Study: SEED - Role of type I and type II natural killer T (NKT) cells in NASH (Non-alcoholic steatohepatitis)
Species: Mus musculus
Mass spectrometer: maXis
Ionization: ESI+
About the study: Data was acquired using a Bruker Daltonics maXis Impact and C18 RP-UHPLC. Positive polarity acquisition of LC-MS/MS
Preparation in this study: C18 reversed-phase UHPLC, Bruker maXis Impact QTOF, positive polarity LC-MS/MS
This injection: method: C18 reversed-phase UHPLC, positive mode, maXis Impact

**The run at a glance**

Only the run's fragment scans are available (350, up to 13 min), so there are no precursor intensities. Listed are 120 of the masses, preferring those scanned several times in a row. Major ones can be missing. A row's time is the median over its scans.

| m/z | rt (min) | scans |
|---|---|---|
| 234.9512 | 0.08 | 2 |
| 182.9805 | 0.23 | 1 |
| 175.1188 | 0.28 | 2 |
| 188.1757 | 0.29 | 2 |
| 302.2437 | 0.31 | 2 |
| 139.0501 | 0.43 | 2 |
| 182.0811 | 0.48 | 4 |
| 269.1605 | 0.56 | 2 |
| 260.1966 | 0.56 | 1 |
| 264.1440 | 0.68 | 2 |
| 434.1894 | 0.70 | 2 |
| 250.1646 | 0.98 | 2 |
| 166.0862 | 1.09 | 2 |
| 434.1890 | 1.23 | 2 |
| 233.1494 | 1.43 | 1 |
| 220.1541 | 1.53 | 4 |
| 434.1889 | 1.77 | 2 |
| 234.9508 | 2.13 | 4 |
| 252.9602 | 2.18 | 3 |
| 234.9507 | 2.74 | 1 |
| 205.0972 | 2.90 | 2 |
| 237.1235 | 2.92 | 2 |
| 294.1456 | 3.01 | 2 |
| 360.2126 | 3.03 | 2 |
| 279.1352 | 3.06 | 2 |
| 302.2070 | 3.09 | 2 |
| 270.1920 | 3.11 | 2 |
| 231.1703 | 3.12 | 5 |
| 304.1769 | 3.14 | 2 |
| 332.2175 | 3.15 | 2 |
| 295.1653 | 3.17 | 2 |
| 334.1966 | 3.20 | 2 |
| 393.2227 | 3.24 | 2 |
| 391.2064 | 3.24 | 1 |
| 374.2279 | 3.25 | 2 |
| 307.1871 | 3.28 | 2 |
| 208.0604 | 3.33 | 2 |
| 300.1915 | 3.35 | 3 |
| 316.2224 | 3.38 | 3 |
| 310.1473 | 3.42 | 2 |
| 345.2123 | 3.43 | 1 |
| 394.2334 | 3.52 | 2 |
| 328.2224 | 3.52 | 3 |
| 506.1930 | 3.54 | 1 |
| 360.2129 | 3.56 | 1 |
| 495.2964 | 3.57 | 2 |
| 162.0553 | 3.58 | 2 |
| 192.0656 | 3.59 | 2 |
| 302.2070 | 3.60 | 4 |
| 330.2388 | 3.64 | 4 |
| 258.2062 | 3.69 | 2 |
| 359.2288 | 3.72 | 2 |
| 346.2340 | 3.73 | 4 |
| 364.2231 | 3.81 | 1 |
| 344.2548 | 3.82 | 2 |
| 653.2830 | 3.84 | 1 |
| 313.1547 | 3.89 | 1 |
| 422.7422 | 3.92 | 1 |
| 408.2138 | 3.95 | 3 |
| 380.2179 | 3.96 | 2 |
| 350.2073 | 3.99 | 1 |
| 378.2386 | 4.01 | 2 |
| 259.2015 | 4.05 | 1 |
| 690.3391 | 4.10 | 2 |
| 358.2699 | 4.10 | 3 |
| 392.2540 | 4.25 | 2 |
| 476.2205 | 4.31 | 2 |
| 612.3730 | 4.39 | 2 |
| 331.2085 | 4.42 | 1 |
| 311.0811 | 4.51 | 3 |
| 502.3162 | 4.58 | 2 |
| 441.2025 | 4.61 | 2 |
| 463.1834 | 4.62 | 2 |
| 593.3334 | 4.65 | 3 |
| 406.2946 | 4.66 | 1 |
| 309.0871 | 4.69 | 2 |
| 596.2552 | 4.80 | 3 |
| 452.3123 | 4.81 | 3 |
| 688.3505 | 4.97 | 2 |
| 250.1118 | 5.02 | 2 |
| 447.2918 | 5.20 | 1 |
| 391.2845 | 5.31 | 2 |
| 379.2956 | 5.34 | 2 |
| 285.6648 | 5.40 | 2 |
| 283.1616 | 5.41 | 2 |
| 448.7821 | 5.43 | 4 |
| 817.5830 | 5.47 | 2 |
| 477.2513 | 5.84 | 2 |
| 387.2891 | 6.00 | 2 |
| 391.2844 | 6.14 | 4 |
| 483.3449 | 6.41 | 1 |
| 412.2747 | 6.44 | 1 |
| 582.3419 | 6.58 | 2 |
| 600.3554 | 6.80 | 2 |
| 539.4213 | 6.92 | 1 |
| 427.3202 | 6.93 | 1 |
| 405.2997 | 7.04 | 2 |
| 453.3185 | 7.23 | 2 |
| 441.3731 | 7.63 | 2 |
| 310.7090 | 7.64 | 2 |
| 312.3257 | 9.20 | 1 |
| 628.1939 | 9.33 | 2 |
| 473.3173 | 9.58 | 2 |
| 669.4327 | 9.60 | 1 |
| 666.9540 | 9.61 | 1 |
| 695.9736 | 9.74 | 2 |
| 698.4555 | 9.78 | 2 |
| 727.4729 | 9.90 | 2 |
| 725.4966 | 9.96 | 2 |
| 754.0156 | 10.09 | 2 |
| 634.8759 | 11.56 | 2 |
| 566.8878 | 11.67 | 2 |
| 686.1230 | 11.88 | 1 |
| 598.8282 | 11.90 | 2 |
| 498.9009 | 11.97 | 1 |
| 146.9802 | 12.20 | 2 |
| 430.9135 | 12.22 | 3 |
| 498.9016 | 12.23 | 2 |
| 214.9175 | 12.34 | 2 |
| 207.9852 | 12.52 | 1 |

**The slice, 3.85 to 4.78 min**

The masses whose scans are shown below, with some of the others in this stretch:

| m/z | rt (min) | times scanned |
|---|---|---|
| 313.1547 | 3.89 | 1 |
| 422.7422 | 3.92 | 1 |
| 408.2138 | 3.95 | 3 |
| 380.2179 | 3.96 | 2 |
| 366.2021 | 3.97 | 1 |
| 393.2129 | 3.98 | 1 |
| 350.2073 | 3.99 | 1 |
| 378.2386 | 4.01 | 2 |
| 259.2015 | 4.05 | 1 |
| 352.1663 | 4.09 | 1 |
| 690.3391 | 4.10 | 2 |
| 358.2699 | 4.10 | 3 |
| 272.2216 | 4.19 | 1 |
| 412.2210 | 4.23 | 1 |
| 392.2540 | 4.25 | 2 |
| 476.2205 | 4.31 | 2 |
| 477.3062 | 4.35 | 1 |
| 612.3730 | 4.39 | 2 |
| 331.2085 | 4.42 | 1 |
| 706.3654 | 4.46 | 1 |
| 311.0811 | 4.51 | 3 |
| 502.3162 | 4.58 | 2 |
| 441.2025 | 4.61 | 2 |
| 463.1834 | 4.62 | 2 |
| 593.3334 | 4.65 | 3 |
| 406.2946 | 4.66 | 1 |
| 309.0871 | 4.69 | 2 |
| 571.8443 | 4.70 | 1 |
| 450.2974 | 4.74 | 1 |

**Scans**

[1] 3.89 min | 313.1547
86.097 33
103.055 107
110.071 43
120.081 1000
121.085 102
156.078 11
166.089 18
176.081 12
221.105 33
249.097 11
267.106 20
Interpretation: [M+H]+ of C18H20N2O3; probably Phe-Phe, NC(Cc1ccccc1)C(=O)NC(Cc1ccccc1)C(=O)O or a near isomer.
Peak formulas, by exact mass:
103.055 = C8H7+

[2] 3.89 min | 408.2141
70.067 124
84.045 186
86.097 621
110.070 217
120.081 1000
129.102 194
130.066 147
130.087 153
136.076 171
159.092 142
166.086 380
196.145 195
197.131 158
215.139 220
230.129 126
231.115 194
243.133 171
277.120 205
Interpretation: Likely formula C20H29N3O6 ([M+H]+, ion C20H30N3O6+).
Peak formulas, by exact mass:
243.133 = C11H19N2O4+ (loss of C9H11NO2)
230.129 = C13H16N3O+ (loss of C7H14O5)
215.139 = C10H19N2O3+ (loss of C10H11NO3)
196.145 = C10H18N3O+
166.086 = C9H12NO2+
159.092 = C10H11N2+
136.076 = C8H10NO+
130.066 = C9H8N+
129.102 = C6H13N2O+
86.097 = C5H12N+
84.045 = C4H6NO+
Chance of each structure for C20H29N3O6 [M+H]+:
Ile-Glu-Phe, CCC(C)C(N)C(=O)NC(CCC(=O)O)C(=O)NC(Cc1ccccc1)C(=O)O, p=0.17
Leu-Glu-Phe, CC(C)CC(N)C(=O)NC(CCC(=O)O)C(=O)NC(Cc1ccccc1)C(=O)O, p=0.13
not listed, p=0.70

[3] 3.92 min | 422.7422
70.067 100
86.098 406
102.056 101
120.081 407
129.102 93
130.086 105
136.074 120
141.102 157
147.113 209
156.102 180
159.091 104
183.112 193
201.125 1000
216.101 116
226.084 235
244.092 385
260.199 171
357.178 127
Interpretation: Small ions: 156.102 C8H14NO2+, 147.113 C6H15N2O2+, 141.102 C7H13N2O+, 129.102 C6H13N2O+.

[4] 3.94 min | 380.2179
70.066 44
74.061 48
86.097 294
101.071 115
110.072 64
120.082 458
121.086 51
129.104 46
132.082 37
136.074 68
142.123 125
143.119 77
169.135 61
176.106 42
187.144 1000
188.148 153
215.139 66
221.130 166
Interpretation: Tentatively Thr-Leu-Phe, CC(C)CC(NC(=O)C(N)C(C)O)C(=O)NC(Cc1ccccc1)C(=O)O or a related isomer (C19H29N3O5, [M+H]+).
Peak formulas, by exact mass:
215.139 = C10H19N2O3+ (loss of C9H11NO2)
187.144 = C9H19N2O2+ (loss of C10H11NO3)
176.106 = C11H14NO+
143.119 = C7H15N2O+
142.123 = C8H16NO+
110.072 = C5H8N3+
101.071 = C4H9N2O+
86.097 = C5H12N+
74.061 = C3H8NO+
Chance of each structure for C19H29N3O5 [M+H]+:
Thr-Leu-Phe, CC(C)CC(NC(=O)C(N)C(C)O)C(=O)NC(Cc1ccccc1)C(=O)O, p=0.09
Thr-Phe-Leu, CC(C)CC(NC(=O)C(Cc1ccccc1)NC(=O)C(N)C(C)O)C(=O)O, p=0.06
Thr-Phe-Ile, CCC(C)C(NC(=O)C(Cc1ccccc1)NC(=O)C(N)C(C)O)C(=O)O, p=0.04
Thr-Ile-Phe, CCC(C)C(NC(=O)C(N)C(C)O)C(=O)NC(Cc1ccccc1)C(=O)O, p=0.04
not listed, p=0.77

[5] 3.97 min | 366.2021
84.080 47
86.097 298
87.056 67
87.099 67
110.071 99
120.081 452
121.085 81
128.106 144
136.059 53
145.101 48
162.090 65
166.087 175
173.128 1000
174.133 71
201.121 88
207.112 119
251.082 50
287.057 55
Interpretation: Tentatively Ser-Leu-Phe, CC(C)CC(NC(=O)C(N)CO)C(=O)NC(Cc1ccccc1)C(=O)O or a related isomer (C18H27N3O5, [M+H]+).
Peak formulas, by exact mass:
207.112 = C11H15N2O2+ (loss of C7H13NO3)
173.128 = C8H17N2O2+ (loss of C10H11NO3)
166.087 = C9H12NO2+
145.101 = C11H13+
128.106 = C7H14NO+
110.071 = C5H8N3+
87.056 = C3H7N2O+
86.097 = C5H12N+
84.080 = C5H10N+
Chance of each structure for C18H27N3O5 [M+H]+:
Ser-Leu-Phe, CC(C)CC(NC(=O)C(N)CO)C(=O)NC(Cc1ccccc1)C(=O)O, p=0.26
Ser-Ile-Phe, CCC(C)C(NC(=O)C(N)CO)C(=O)NC(Cc1ccccc1)C(=O)O, p=0.07
not listed, p=0.67

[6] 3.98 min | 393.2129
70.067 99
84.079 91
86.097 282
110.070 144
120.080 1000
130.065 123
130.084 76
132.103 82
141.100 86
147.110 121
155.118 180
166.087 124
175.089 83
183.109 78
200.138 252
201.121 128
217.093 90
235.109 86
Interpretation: Tentatively Leu-Asn-Phe, CC(C)CC(N)C(=O)NC(CC(N)=O)C(=O)NC(Cc1ccccc1)C(=O)O or a related isomer (C19H28N4O5, [M+H]+).
Peak formulas, by exact mass:
217.093 = C7H13N4O4+ (loss of C12H16O)
183.109 = C4H15N4O4+
166.087 = C9H12NO2+
155.118 = C8H15N2O+
130.065 = C9H8N+
86.097 = C5H12N+

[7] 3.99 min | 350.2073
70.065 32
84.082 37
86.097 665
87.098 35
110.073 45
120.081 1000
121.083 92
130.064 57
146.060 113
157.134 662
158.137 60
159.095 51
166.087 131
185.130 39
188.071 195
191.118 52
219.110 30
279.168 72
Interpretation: Tentatively Ala-Leu-Phe, CC(C)CC(NC(=O)C(C)N)C(=O)NC(Cc1ccccc1)C(=O)O or a related isomer (C18H27N3O4, [M+H]+).
Peak formulas, by exact mass:
191.118 = C11H15N2O+ (loss of C7H13NO3)
188.071 = C11H10NO2+ (loss of C7H18N2O2)
166.087 = C9H12NO2+ (loss of C9H16N2O2)
157.134 = C8H17N2O+ (loss of C10H11NO3)
146.060 = C9H8NO+
86.097 = C5H12N+
Chance of each structure for C18H27N3O4 [M+H]+:
Ala-Leu-Phe, CC(C)CC(NC(=O)C(C)N)C(=O)NC(Cc1ccccc1)C(=O)O, p=0.40
Ala-Ile-Phe, CCC(C)C(NC(=O)C(C)N)C(=O)NC(Cc1ccccc1)C(=O)O, p=0.04
Ala-Phe-Leu, CC(C)CC(NC(=O)C(Cc1ccccc1)NC(=O)C(C)N)C(=O)O, p=0.03
not listed, p=0.53

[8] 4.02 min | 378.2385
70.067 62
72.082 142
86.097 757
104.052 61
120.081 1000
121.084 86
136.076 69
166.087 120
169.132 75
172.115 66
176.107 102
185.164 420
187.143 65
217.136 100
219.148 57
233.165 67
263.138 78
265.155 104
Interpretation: Likely formula C20H31N3O4 ([M+H]+, ion C20H32N3O4+).
Peak formulas, by exact mass:
265.155 = C14H21N2O3+ (loss of C6H11NO)
263.138 = C14H19N2O3+ (loss of C6H13NO)
233.165 = C14H21N2O+ (loss of C6H11NO3)
176.107 = C11H14NO+
166.087 = C9H12NO2+
136.076 = C8H10NO+
86.097 = C5H12N+
72.082 = C4H10N+
Chance of each structure for C20H31N3O4 [M+H]+:
Val-Leu-Phe, CC(C)CC(NC(=O)C(N)C(C)C)C(=O)NC(Cc1ccccc1)C(=O)O, p=0.19
Val-Ile-Phe, CCC(C)C(NC(=O)C(N)C(C)C)C(=O)NC(Cc1ccccc1)C(=O)O, p=0.08
not listed, p=0.73

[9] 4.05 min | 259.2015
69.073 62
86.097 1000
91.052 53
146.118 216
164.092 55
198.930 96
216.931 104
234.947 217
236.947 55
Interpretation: Likely formula C13H26N2O3 ([M+H]+, ion C13H27N2O3+).
Peak formulas, by exact mass:
146.118 = C7H16NO2+ (loss of C6H11NO)
86.097 = C5H12N+ (loss of C8H15NO3)
Chance of each structure for C13H26N2O3 [M+H]+:
Leu-leu-ome, COC(=O)C(CC(C)C)NC(=O)C(N)CC(C)C, p=0.20
not listed, p=0.80

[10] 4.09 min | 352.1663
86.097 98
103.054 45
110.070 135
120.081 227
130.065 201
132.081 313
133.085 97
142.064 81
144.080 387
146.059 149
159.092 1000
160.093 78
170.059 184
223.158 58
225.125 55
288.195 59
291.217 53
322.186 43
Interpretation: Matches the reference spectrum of Trp-Phe. Formula C20H21N3O3, ion [M+H]+, structure NC(Cc1c[nH]c2ccccc12)C(=O)NC(Cc1ccccc1)C(=O)O.
Peak formulas, by exact mass:
170.059 = C11H8NO+ (loss of C9H14N2O2)
159.092 = C10H11N2+ tryptophan immonium
146.059 = C9H8NO+
144.080 = C10H10N+
132.081 = C9H10N+ from *Cc1c[nH]c2ccccc12
130.065 = C9H8N+ indolylmethyl (quinolinium)
86.097 = C5H12N+

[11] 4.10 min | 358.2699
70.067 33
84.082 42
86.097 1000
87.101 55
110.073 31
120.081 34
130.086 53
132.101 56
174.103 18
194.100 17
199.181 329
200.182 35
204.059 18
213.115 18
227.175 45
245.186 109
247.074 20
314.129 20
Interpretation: Likely formula C18H35N3O4 ([M+H]+, ion C18H36N3O4+).
Peak formulas, by exact mass:
245.186 = C12H25N2O3+ (loss of C6H11NO)
227.175 = C12H23N2O2+ (loss of C6H13NO2)
199.181 = C11H23N2O+ (loss of C7H13NO3)
132.101 = C6H14NO2+
130.086 = C6H12NO2+
86.097 = C5H12N+
Chance of each structure for C18H35N3O4 [M+H]+:
Leu-leu-leu, CC(C)CC(N)C(=O)NC(CC(C)C)C(=O)NC(CC(C)C)C(=O)O, p=0.15
Ile-Ile-Ile, CCC(C)C(N)C(=O)NC(C(=O)NC(C(=O)O)C(C)CC)C(C)CC, p=0.04
not listed, p=0.81

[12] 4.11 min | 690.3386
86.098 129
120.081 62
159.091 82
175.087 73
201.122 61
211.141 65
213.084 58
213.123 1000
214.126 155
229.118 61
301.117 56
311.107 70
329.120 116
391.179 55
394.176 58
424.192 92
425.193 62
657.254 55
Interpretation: No confident match or formula.

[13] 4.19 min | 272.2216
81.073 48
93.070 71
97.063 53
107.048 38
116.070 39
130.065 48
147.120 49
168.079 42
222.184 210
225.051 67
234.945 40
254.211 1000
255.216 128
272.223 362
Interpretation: Tentatively COC(=O)CCCCCCCC1CCC(O)C(C)N1 (C15H29NO3, [M+H]+).
Peak formulas, by exact mass:
272.223 = C15H30NO3+ (precursor)
254.211 = C15H28NO2+ (loss of H2O)
93.070 = C7H9+
Chance of each structure for C15H29NO3 [M+H]+:
COC(=O)CCCCCCCC1CCC(O)C(C)N1, p=0.52
not listed, p=0.48

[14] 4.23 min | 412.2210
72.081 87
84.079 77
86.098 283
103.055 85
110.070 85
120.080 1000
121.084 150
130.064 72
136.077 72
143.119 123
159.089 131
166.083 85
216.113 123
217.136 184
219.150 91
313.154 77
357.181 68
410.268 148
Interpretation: Small ions: 72.081 C4H10N+.

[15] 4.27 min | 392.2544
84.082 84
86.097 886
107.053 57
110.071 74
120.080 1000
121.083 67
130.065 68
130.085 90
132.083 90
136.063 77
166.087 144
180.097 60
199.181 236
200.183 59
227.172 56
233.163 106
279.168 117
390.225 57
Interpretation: Likely formula C21H33N3O4 ([M+H]+, ion C21H34N3O4+).
Peak formulas, by exact mass:
199.181 = C11H23N2O+ (loss of C10H11NO3)
180.097 = C5H14N3O4+
166.087 = C9H12NO2+
130.085 = C6H12NO2+
130.065 = C9H8N+
110.071 = C5H8N3+
86.097 = C5H12N+
Chance of each structure for C21H33N3O4 [M+H]+:
Leu-Leu-Phe, CC(C)CC(N)C(=O)NC(CC(C)C)C(=O)NC(Cc1ccccc1)C(=O)O, p=0.14
Ile-Leu-Phe, CCC(C)C(N)C(=O)NC(CC(C)C)C(=O)NC(Cc1ccccc1)C(=O)O, p=0.05
Ile-Ile-Phe, CCC(C)C(N)C(=O)NC(C(=O)NC(Cc1ccccc1)C(=O)O)C(C)CC, p=0.04
Leu-Ile-Phe, CCC(C)C(NC(=O)C(N)CC(C)C)C(=O)NC(Cc1ccccc1)C(=O)O, p=0.03
not listed, p=0.74

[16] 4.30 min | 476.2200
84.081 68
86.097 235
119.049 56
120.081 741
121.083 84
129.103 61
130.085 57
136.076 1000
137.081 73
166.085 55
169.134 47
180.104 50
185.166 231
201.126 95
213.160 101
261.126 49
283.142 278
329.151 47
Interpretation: Likely formula C27H29N3O5 ([M+H]+, ion C27H30N3O5+).
Peak formulas, by exact mass:
283.142 = C14H21NO5+•
213.160 = C11H21N2O2+
185.166 = C10H21N2O+
169.134 = C9H17N2O+
166.085 = C9H12NO2+
136.076 = C8H10NO+
130.085 = C6H12NO2+
129.103 = C6H13N2O+
119.049 = C8H7O+
84.081 = C5H10N+
Chance of each structure for C27H29N3O5 [M+H]+:
Phe-Tyr-Phe, NC(Cc1ccccc1)C(=O)NC(Cc1ccc(O)cc1)C(=O)NC(Cc1ccccc1)C(=O)O, p=0.47
Phe-Phe-Tyr, NC(Cc1ccccc1)C(=O)NC(Cc1ccccc1)C(=O)NC(Cc1ccc(O)cc1)C(=O)O, p=0.10
Tyr-Phe-Phe, NC(Cc1ccc(O)cc1)C(=O)NC(Cc1ccccc1)C(=O)NC(Cc1ccccc1)C(=O)O, p=0.09
not listed, p=0.34

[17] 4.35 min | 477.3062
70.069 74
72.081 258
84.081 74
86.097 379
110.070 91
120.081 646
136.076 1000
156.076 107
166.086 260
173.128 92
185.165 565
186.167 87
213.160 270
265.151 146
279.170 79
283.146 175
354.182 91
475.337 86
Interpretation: Likely formula C25H40N4O5 ([M+H]+, ion C25H41N4O5+).
Peak formulas, by exact mass:
279.170 = C15H23N2O3+ (loss of C10H18N2O2)
265.151 = C9H21N4O5+
213.160 = C11H21N2O2+
185.165 = C10H21N2O+
173.128 = C8H17N2O2+
166.086 = C9H12NO2+
156.076 = C6H10N3O2+
136.076 = C8H10NO+
86.097 = C5H12N+
84.081 = C5H10N+
72.081 = C4H10N+
Chance of each structure for C25H40N4O5 [M+H]+:
CC(C)CC(N)C(=O)NC(C(=O)NC(C(=O)NC(Cc1ccccc1)C(=O)O)C(C)C)C(C)C (in silico), p=0.10
CCC(C)C(N)C(=O)NC(C(=O)NC(C(=O)NC(Cc1ccccc1)C(=O)O)C(C)C)C(C)C (in silico), p=0.04
CC(C)CC(NC(=O)C(N)C(C)C)C(=O)NC(C(=O)NC(Cc1ccccc1)C(=O)O)C(C)C (in silico), p=0.03
not listed, p=0.83

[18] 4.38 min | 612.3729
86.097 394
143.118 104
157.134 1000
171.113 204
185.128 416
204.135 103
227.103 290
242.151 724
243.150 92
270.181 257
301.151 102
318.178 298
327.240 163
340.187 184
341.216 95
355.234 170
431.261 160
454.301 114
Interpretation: Small ions: 171.113 C8H15N2O2+, 157.134 C8H17N2O+, 143.118 C7H15N2O+, 86.097 C5H12N+.

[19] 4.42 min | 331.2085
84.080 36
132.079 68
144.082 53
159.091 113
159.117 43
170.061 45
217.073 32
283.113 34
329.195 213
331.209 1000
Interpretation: Small ions: 159.117 C12H15+, 84.080 C5H10N+.

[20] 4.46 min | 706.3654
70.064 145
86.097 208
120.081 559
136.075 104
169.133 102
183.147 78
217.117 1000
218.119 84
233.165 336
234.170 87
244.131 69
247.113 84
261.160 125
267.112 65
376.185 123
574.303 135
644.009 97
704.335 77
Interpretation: Small ions: 136.075 C8H10NO+.

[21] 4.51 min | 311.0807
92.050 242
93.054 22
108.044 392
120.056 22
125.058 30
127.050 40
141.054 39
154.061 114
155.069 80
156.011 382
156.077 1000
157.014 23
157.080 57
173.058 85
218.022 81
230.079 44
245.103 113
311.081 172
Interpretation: Likely Sulfadimethoxine, COc1cc(NS(=O)(=O)c2ccc(N)cc2)nc(OC)n1 (C12H14N4O4S, [M+H]+).
Peak formulas, by exact mass:
311.081 = C12H15N4O4S+ (precursor)
245.103 = C12H13N4O2+ (loss of H2O2S)
218.022 = C6H8N3O4S+ from *S(=O)(=O)Nc1cc(OC)nc(OC)n1
156.077 = C6H10N3O2+ from *Nc1cc(OC)nc(OC)n1
156.011 = C6H6NO2S+ from *S(=O)(=O)c1ccc(N)cc1
154.061 = C6H8N3O2+ from *Nc1cc(OC)nc(OC)n1
127.050 = C5H7N2O2+ (loss of C7H8N2O2S)
108.044 = C6H6NO+
92.050 = C6H6N+ from *c1ccc(N)cc1
Chance of each structure for C12H14N4O4S [M+H]+:
Sulfadimethoxine, COc1cc(NS(=O)(=O)c2ccc(N)cc2)nc(OC)n1, p=0.79
sulphamoprine, COc1cc(OC)nc(NS(=O)(=O)c2ccc(N)cc2)n1, p=0.09
Sulfadoxine, COc1ncnc(NS(=O)(=O)c2ccc(N)cc2)c1OC, p=0.05
not listed, p=0.07

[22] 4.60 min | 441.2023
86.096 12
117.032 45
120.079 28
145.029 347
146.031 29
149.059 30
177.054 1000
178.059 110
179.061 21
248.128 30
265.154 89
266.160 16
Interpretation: C24H28N2O6, seen as [M+H]+. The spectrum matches Diferuloyl putrescine, COc1cc(C=CC(=O)NCCCCNC(=O)C=Cc2ccc(O)c(OC)c2)ccc1O (MSI level 2). A positional isomer or stereoisomer could give the same spectrum.
Peak formulas, by exact mass:
265.154 = C14H21N2O3+ from *NCCCCNC(=O)C=Cc1ccc(O)c(OC)c1
248.128 = C14H18NO3+ from *CCCCNC(=O)C=Cc1ccc(O)c(OC)c1
177.054 = C10H9O3+ feruloyl acylium
149.059 = C9H9O2+ from *C=Cc1ccc(O)c(OC)c1
145.029 = C9H5O2+

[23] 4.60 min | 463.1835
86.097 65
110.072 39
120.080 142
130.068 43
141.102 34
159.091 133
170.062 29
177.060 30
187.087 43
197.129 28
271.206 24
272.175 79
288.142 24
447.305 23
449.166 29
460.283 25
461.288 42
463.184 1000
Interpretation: Appears at about the same time as scan 22, and the two masses fit one molecule, C24H28N2O6, as [M+H]+ there and [M+Na]+ here. Tentatively Diferuloyl putrescine, COc1cc(C=CC(=O)NCCCCNC(=O)C=Cc2ccc(O)c(OC)c2)ccc1O (C24H28N2O6, [M+Na]+). A better scan would help confirm this.
Peak formulas, by exact mass:
463.184 = C24H28N2NaO6+ (precursor)
197.129 = C10H17N2O2+
187.087 = C11H11N2O+
159.091 = C10H11N2+
141.102 = C7H13N2O+
86.097 = C5H12N+
Chance of each structure for C24H28N2O6 [M+Na]+:
Diferuloyl putrescine, COc1cc(C=CC(=O)NCCCCNC(=O)C=Cc2ccc(O)c(OC)c2)ccc1O, p=0.63
COc1ccc(C=CC(=O)NCCCCNC(=O)C=Cc2ccc(OC)c(O)c2)cc1O, p=0.06
not listed, p=0.31

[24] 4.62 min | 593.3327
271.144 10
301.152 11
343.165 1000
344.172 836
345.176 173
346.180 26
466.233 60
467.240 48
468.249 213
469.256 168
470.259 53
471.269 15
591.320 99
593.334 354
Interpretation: Likely formula C33H44N4O6 ([M+H]+, ion C33H45N4O6+). Class: Tetrapyrroles and derivatives.
Peak formulas, by exact mass:
593.334 = C33H45N4O6+ (precursor)
469.256 = C26H35N3O5+•
468.249 = C26H34N3O5+ (loss of C7H11NO)
466.233 = C26H32N3O5+ (loss of C7H13NO)
343.165 = C19H23N2O4+
Chance of each structure for C33H44N4O6 [M+H]+:
CCC1=C(C)C(=O)NC1CC1=NC(=Cc2[nH]c(CC3NC(=O)C(CC)C3C)c(C)c2CCC(=O)O)C(CCC(=O)O)=C1C (in silico), p=0.12
CCC=C(C)C(Cc1[nH]c(C=C2N=C(CC3NC(=O)C(C)=C3CC)C(C)=C2CCC(=O)O)c(CCC(=O)O)c1C)NC=O, p=0.04
not listed, p=0.84

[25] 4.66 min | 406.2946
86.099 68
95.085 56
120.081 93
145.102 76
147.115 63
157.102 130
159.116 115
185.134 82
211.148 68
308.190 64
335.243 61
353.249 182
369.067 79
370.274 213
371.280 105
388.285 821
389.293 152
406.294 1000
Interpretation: Likely formula C24H39NO4 ([M+H]+, ion C24H40NO4+).
Peak formulas, by exact mass:
406.294 = C24H40NO4+ (precursor)
389.293 = C24H39NO3+•
388.285 = C24H38NO3+ (loss of H2O)
370.274 = C24H36NO2+ (loss of 2 H2O)
353.249 = C24H33O2+ (loss of 2 H2O + NH3)
211.148 = C16H19+
159.116 = C12H15+
157.102 = C12H13+
145.102 = C11H13+
95.085 = C7H11+
Chance of each structure for C24H39NO4 [M+H]+:
CC(CCC(=O)O)C1CCC2C3NC(=O)CC4CC(O)CCC4(C)C3CCC12C, p=0.14
CC(CCC(=O)O)C1CCC2C3C(=NO)CC4CC(O)CCC4(C)C3CCC12C, p=0.10
CC(CCC(=O)O)C1CCC2C3CCC4CC(O)CCC4(C)C3CC(=O)NC12C, p=0.04
not listed, p=0.72

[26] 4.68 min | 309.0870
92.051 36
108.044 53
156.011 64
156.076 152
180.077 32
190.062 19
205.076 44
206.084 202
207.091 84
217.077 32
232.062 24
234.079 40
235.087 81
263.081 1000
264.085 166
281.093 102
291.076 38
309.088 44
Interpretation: Likely Flazin, O=C(O)c1cc2c([nH]c3ccccc32)c(-c2ccc(CO)o2)n1 (C17H12N2O4, [M+H]+).
Peak formulas, by exact mass:
309.088 = C17H13N2O4+ (precursor)
281.093 = C16H13N2O3+ (loss of CO)
263.081 = C16H11N2O2+ (loss of CH2O2)
235.087 = C15H11N2O+ (loss of C2H2O3)
207.091 = C14H11N2+ (loss of C3H2O4)
206.084 = C14H10N2+•
205.076 = C14H9N2+ (loss of C3H4O4)
108.044 = C6H6NO+
Chance of each structure for C17H12N2O4 [M+H]+:
Flazin, O=C(O)c1cc2c([nH]c3ccccc32)c(-c2ccc(CO)o2)n1, p=0.80
not listed, p=0.20

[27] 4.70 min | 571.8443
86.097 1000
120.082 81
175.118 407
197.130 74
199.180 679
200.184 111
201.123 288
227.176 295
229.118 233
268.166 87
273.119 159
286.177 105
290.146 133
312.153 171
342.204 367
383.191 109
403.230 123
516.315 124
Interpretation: Unassigned.

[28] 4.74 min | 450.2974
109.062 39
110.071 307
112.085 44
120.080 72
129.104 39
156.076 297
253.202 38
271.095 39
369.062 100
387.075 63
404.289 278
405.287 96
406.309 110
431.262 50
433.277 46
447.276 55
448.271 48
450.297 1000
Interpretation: Likely formula C24H39N3O5 ([M+H]+, ion C24H40N3O5+).

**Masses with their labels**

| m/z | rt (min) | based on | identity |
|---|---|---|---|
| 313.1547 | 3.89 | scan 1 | likely Phe-Phe or an isomer, C18H20N2O3 [M+H]+ |
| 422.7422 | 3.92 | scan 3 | unlabelled |
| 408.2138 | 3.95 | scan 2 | probably C20H29N3O6 [M+H]+ |
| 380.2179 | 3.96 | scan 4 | tentatively Thr-Leu-Phe or an isomer, C19H29N3O5 [M+H]+ |
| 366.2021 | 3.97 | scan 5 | tentatively Ser-Leu-Phe or an isomer, C18H27N3O5 [M+H]+ |
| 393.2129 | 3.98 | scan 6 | tentatively Leu-Asn-Phe or an isomer, C19H28N4O5 [M+H]+ |
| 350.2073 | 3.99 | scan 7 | tentatively Ala-Leu-Phe or an isomer, C18H27N3O4 [M+H]+ |
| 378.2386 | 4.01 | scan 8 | probably C20H31N3O4 [M+H]+ |
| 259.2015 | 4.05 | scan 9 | probably C13H26N2O3 [M+H]+ |
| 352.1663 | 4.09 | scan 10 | putatively Trp-Phe, C20H21N3O3 [M+H]+ |
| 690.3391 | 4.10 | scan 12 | unlabelled |
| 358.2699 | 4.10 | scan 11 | probably C18H35N3O4 [M+H]+ |
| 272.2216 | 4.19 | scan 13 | tentatively COC(=O)CCCCCCCC1CCC(O)C(C)N1, C15H29NO3 [M+H]+ |
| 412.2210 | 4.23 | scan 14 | unlabelled |
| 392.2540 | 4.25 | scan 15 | probably C21H33N3O4 [M+H]+ |
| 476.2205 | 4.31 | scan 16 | probably C27H29N3O5 [M+H]+ |
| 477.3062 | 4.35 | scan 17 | probably C25H40N4O5 [M+H]+ |
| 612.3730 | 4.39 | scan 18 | unlabelled |
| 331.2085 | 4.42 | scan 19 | unlabelled |
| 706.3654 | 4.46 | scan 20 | unlabelled |
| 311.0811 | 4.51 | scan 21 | likely Sulfadimethoxine, C12H14N4O4S [M+H]+, often an added standard |
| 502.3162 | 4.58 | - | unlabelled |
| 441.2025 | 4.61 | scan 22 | putatively Diferuloyl putrescine, C24H28N2O6 [M+H]+ |
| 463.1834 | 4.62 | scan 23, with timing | probably [M+Na]+ of the molecule that gives 441.2025 (putatively Diferuloyl putrescine) |
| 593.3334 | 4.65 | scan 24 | probably C33H44N4O6 [M+H]+ |
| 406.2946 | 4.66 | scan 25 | probably C24H39NO4 [M+H]+ |
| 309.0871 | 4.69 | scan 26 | likely Flazin, C17H12N2O4 [M+H]+ |
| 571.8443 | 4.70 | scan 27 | unlabelled |
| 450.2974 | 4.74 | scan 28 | probably C24H39N3O5 [M+H]+ |

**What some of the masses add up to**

- At 4.61 min, 2 masses probably come from one molecule, putatively Diferuloyl putrescine (C24H28N2O6): 441.2025 [M+H]+ and 463.1834 [M+Na]+.